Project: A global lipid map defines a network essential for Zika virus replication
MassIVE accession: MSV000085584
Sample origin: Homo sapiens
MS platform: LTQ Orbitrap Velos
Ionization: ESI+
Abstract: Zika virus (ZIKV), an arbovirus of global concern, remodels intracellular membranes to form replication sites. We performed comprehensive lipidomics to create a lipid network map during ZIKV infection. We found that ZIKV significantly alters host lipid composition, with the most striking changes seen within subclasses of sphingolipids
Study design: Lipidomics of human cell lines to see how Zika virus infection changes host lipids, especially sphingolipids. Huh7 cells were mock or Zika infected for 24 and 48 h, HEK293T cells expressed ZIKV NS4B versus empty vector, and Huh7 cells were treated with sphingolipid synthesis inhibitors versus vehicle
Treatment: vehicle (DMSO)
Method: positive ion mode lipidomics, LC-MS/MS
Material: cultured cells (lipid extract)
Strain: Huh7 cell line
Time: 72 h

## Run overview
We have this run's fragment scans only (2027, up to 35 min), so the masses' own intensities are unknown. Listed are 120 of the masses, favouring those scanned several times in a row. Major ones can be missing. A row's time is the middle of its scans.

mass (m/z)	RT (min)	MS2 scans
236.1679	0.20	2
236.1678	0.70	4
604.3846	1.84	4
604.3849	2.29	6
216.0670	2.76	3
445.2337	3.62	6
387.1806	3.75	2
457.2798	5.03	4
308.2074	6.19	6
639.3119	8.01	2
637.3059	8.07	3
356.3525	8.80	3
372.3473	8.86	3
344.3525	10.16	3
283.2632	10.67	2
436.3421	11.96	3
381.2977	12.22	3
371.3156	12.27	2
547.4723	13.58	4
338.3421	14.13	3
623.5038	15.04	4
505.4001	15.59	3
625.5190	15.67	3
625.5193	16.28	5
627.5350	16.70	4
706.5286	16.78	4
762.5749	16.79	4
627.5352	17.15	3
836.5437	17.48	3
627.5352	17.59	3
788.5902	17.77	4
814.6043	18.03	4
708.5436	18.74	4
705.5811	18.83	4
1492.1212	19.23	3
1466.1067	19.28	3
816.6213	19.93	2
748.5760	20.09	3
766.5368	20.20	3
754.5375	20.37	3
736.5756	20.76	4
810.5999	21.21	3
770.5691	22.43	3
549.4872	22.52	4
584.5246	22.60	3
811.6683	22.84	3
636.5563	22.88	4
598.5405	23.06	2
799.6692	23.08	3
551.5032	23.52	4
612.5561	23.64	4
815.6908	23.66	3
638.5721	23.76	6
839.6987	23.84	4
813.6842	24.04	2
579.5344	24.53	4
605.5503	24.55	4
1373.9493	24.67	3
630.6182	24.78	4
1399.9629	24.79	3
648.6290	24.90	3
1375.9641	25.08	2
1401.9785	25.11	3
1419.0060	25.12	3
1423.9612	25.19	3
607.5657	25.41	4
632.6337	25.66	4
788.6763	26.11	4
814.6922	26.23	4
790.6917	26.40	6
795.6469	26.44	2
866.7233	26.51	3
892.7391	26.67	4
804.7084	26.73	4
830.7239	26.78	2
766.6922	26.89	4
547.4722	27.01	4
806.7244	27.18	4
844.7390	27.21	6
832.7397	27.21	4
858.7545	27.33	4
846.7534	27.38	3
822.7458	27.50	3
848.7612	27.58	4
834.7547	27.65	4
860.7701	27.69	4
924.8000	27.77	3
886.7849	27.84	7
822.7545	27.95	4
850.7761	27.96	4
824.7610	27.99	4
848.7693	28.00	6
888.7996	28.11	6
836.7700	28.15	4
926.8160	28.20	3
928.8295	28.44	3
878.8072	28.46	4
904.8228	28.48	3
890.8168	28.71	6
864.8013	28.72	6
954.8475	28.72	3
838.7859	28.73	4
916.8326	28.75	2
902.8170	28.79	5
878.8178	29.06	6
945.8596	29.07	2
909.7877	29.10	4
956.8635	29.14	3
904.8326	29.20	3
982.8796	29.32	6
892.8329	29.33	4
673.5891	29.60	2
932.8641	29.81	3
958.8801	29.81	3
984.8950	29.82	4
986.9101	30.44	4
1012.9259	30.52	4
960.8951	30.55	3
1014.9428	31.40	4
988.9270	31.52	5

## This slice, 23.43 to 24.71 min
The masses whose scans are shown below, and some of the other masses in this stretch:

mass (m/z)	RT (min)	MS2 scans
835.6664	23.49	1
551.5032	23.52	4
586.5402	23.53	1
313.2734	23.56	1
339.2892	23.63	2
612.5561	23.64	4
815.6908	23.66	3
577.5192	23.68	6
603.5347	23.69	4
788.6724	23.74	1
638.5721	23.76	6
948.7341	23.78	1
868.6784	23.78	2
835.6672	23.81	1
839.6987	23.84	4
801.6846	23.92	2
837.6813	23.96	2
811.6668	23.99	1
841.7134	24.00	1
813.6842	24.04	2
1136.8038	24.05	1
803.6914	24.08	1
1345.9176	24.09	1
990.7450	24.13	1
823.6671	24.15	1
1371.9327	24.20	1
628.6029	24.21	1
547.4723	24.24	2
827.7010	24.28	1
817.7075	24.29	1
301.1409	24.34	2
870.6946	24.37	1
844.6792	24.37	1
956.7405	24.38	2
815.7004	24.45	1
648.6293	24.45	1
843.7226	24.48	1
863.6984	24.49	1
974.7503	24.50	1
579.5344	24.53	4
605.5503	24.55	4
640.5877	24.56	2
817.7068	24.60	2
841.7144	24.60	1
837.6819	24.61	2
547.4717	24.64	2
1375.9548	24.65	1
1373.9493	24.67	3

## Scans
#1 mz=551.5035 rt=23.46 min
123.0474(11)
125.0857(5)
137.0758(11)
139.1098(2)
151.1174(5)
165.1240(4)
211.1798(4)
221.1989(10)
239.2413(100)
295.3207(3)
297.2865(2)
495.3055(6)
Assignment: The ion is C35H67O4+. This scan alone may not settle the call. Some main peaks are unassigned, so the spectrum may be mixed.

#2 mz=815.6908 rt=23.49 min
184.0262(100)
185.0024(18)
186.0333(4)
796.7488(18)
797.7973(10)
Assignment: Tentative composition C47H94N2O6P+. What was isolated is the M+2 isotope of that ion.

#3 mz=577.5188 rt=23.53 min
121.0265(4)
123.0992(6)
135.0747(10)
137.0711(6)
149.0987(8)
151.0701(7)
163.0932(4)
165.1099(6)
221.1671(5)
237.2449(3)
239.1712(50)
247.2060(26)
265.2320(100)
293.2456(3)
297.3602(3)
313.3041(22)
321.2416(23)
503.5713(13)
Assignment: The ion is C37H69O4+. This scan alone may not settle the call. Some main peaks are unassigned, so the spectrum may be mixed.

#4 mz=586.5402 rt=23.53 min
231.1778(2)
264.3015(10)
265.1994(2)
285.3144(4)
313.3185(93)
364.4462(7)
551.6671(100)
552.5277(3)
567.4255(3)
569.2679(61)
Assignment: Tentative composition C35H72NO5+. Some main peaks are unassigned, so the spectrum may be mixed.

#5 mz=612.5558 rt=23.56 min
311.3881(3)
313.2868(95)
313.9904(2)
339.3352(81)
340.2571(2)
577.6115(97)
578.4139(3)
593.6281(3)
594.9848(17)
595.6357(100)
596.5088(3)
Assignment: The ion is C37H74NO5+. This scan alone may not settle the call. Some main peaks are unassigned, so the spectrum may be mixed.

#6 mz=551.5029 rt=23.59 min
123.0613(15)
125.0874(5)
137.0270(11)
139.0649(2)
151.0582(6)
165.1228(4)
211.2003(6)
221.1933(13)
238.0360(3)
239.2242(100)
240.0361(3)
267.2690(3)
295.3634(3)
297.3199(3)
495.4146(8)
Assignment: The ion is C35H67O4+. This scan alone may not settle the call. Some main peaks are unassigned, so the spectrum may be mixed.

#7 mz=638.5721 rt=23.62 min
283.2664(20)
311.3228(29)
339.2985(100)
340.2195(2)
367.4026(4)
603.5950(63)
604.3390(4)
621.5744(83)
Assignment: Tentative composition C39H76NO5+. This scan alone may not settle the call. Some main peaks are unassigned, so the spectrum may be mixed.

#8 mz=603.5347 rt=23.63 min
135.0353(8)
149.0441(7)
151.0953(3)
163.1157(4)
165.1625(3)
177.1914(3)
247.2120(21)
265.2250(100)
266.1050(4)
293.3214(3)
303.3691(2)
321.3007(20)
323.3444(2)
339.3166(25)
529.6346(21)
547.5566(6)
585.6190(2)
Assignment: Tentative composition C39H71O4+. Some main peaks are unassigned, so the spectrum may be mixed.

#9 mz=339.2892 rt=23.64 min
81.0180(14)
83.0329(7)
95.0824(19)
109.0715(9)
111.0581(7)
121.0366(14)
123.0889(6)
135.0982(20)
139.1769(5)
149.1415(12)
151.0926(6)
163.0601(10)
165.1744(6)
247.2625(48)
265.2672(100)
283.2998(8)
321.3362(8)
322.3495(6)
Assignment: The ion is C21H39O3+. This scan alone may not settle the call. Some main peaks are unassigned, so the spectrum may be mixed.

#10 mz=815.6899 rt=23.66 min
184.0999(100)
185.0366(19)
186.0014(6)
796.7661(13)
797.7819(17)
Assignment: A weak lead: SM 42:2;O2, C47H93N2O6P, [M+H]+. What was isolated is the M+2 isotope of that ion. Confidence 0.52.

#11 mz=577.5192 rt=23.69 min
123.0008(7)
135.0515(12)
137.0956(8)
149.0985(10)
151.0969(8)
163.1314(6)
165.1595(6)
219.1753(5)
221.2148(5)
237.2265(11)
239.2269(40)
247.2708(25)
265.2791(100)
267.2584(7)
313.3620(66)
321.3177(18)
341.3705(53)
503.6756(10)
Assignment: The ion is C37H69O4+. This scan alone may not settle the call. Some main peaks are unassigned, so the spectrum may be mixed.

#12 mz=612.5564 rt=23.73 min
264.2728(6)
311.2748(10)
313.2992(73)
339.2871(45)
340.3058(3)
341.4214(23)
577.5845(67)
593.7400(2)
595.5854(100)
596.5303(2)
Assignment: Tentative composition C37H74NO5+.

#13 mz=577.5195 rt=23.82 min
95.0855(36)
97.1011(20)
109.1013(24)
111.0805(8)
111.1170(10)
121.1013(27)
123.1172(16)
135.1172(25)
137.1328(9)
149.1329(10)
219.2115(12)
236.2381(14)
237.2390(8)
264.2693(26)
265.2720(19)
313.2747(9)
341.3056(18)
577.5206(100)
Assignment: Tentative composition C37H69O4+.
Peak formulas, by exact mass: 95.0855 C7H11+; 97.1011 C7H13+; 109.1013 C8H13+; 111.0805 C7H11O+; 111.1170 C8H15+; 121.1013 C9H13+; 123.1172 C9H15+; 135.1172 C10H15+; 137.1328 C10H17+; 149.1329 C11H17+; 219.2115 C16H27+; 313.2747 C19H37O3+; 341.3056 C21H41O3+; 577.5206 precursor

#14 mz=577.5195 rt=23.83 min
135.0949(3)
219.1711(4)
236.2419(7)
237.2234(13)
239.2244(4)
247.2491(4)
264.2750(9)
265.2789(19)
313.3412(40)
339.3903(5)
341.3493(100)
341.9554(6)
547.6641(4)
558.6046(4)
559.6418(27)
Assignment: The ion is C37H69O4+. This scan alone may not settle the call. Some main peaks are unassigned, so the spectrum may be mixed.

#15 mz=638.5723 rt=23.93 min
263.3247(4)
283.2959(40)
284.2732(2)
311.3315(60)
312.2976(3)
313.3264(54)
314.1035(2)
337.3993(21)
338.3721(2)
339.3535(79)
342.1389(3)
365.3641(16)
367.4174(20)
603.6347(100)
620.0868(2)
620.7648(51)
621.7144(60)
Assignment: The ion is C39H76NO5+. This scan alone may not settle the call. Some main peaks are unassigned, so the spectrum may be mixed.

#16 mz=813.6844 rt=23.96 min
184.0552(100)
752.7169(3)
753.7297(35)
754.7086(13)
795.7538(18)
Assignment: Tentative composition C47H94N2O6P+. This scan alone may not settle the call. Some main peaks are unassigned, so the spectrum may be mixed.

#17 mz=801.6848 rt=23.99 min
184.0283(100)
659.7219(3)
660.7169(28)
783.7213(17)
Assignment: Tentative composition C46H94N2O6P+. Confidence 0.74.
Peak formulas, by exact mass: 184.0283 C8H9O3P+•

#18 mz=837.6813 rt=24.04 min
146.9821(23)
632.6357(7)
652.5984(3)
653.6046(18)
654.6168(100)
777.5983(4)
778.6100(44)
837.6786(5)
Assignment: Probably SM 42:1;O2, C47H95N2O6P, as [M+Na]+. Confidence 0.87.
Peak formulas, by exact mass: 146.9821 C2H5NaO4P+; 632.6357 C42H82NO2+; 778.6100 C44H86NNaO6P+; 837.6786 precursor

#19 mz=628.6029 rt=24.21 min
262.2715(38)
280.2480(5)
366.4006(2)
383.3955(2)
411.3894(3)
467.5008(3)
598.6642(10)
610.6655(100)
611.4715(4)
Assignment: The ion is C42H78NO2+. This scan alone may not settle the call. Some main peaks are unassigned, so the spectrum may be mixed.

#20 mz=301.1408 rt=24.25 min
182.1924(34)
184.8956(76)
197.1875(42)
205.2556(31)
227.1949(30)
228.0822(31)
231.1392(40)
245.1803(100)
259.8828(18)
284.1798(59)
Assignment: Tentative composition C16H22NaO4+.

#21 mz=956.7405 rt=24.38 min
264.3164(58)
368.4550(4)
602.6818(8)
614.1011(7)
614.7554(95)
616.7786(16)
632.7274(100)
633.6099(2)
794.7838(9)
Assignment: The ion is C54H102NO12+. This scan alone may not settle the call.

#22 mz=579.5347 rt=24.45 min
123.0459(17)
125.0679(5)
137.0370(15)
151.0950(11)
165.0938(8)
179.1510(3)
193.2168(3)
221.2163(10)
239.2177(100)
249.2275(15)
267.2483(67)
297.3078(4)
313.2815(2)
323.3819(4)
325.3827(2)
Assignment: The ion is C37H71O4+. This scan alone may not settle the call.

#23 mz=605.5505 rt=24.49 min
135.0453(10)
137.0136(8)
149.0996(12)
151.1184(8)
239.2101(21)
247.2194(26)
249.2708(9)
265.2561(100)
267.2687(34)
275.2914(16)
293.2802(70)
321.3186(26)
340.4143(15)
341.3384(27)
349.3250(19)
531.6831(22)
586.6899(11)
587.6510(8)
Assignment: Tentative composition C39H73O4+.

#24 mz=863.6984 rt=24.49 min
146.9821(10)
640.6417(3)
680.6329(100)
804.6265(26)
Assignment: C49H97N2NaO6P+; most likely C49H97N2O6P as [M+Na]+. No structure assigned. Confidence 0.98.
Peak formulas, by exact mass: 146.9821 C2H5NaO4P+; 804.6265 C46H88NNaO6P+

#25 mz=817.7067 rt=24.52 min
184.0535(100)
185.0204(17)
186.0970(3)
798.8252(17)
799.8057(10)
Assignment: Tentative composition C47H96N2O6P+. What was isolated is the M+2 isotope of that ion.

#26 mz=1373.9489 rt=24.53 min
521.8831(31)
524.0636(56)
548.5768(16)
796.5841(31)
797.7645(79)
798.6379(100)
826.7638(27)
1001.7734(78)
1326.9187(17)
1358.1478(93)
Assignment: Tentative composition C75H139O17P2+. This ion alone may not settle the call.

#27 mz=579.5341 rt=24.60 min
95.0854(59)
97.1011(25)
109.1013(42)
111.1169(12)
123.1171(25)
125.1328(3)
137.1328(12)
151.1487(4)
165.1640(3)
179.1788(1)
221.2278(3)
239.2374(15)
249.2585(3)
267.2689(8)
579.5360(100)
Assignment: Tentative composition C37H71O4+.
Peak formulas, by exact mass: 95.0854 C7H11+; 97.1011 C7H13+; 109.1013 C8H13+; 111.1169 C8H15+; 123.1171 C9H15+; 125.1328 C9H17+; 137.1328 C10H17+; 151.1487 C11H19+; 165.1640 C12H21+; 239.2374 C16H31O+; 249.2585 C18H33+; 267.2689 C18H35O+; 579.5360 precursor

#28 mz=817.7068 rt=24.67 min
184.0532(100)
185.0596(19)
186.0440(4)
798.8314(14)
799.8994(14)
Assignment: A weak lead: SM 42:1;O2, C47H95N2O6P, [M+H]+. What was isolated is the M+2 isotope of that ion. Confidence 0.63.

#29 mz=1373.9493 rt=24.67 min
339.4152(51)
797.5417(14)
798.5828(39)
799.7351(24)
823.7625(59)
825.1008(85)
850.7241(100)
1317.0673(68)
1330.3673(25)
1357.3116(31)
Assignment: Tentative composition C75H139O17P2+. This ion alone may not settle the call.

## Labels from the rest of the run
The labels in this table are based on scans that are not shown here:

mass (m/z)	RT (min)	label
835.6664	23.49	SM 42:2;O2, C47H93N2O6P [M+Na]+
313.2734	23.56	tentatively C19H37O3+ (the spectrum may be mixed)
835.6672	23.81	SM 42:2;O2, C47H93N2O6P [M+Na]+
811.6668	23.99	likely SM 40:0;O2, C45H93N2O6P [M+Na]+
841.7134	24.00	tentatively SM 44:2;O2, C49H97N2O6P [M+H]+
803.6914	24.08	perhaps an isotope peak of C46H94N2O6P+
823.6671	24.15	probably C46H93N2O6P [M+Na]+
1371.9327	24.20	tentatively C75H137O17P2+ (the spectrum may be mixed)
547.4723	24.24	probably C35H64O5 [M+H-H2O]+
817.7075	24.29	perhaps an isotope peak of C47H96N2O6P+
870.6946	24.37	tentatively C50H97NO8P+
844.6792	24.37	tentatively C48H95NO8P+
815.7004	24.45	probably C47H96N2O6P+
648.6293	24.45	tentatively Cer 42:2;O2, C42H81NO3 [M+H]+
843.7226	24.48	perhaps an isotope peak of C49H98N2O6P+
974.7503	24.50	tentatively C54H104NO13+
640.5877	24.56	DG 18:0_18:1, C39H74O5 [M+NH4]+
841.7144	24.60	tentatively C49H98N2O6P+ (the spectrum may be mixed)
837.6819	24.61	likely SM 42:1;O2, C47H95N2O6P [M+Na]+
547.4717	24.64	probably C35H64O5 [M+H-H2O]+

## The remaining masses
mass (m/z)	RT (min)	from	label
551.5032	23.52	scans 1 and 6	probably C35H67O4+ (the spectrum may be mixed)
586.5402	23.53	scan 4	tentatively C35H72NO5+ (the spectrum may be mixed)
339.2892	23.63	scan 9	probably C21H39O3+ (the spectrum may be mixed)
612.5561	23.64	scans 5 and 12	probably C37H74NO5+ (the spectrum may be mixed)
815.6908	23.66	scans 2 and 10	perhaps an isotope peak of C47H94N2O6P+
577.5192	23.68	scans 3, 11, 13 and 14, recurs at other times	probably C37H69O4+ (the spectrum may be mixed) (perhaps background, or a peak's tail)
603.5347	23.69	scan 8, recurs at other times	tentatively C39H71O4+ (the spectrum may be mixed) (perhaps background, or a peak's tail)
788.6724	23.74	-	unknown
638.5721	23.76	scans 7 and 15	tentatively C39H76NO5+ (the spectrum may be mixed)
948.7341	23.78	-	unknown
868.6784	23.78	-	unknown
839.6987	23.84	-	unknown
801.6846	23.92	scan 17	tentatively C46H94N2O6P+
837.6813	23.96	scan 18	likely SM 42:1;O2, C47H95N2O6P [M+Na]+
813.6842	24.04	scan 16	tentatively C47H94N2O6P+ (the spectrum may be mixed)
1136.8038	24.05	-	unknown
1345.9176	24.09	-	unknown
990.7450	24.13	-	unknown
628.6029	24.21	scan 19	probably C42H78NO2+ (the spectrum may be mixed)
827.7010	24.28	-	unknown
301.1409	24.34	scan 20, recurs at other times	tentatively C16H22NaO4+ (perhaps background, or a peak's tail)
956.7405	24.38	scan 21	probably C54H102NO12+
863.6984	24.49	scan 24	probably C49H97N2O6P [M+Na]+
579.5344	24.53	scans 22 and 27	probably C37H71O4+
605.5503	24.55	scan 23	tentatively C39H73O4+
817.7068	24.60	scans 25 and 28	perhaps an isotope peak of C47H96N2O6P+
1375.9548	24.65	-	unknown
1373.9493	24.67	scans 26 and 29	tentatively C75H139O17P2+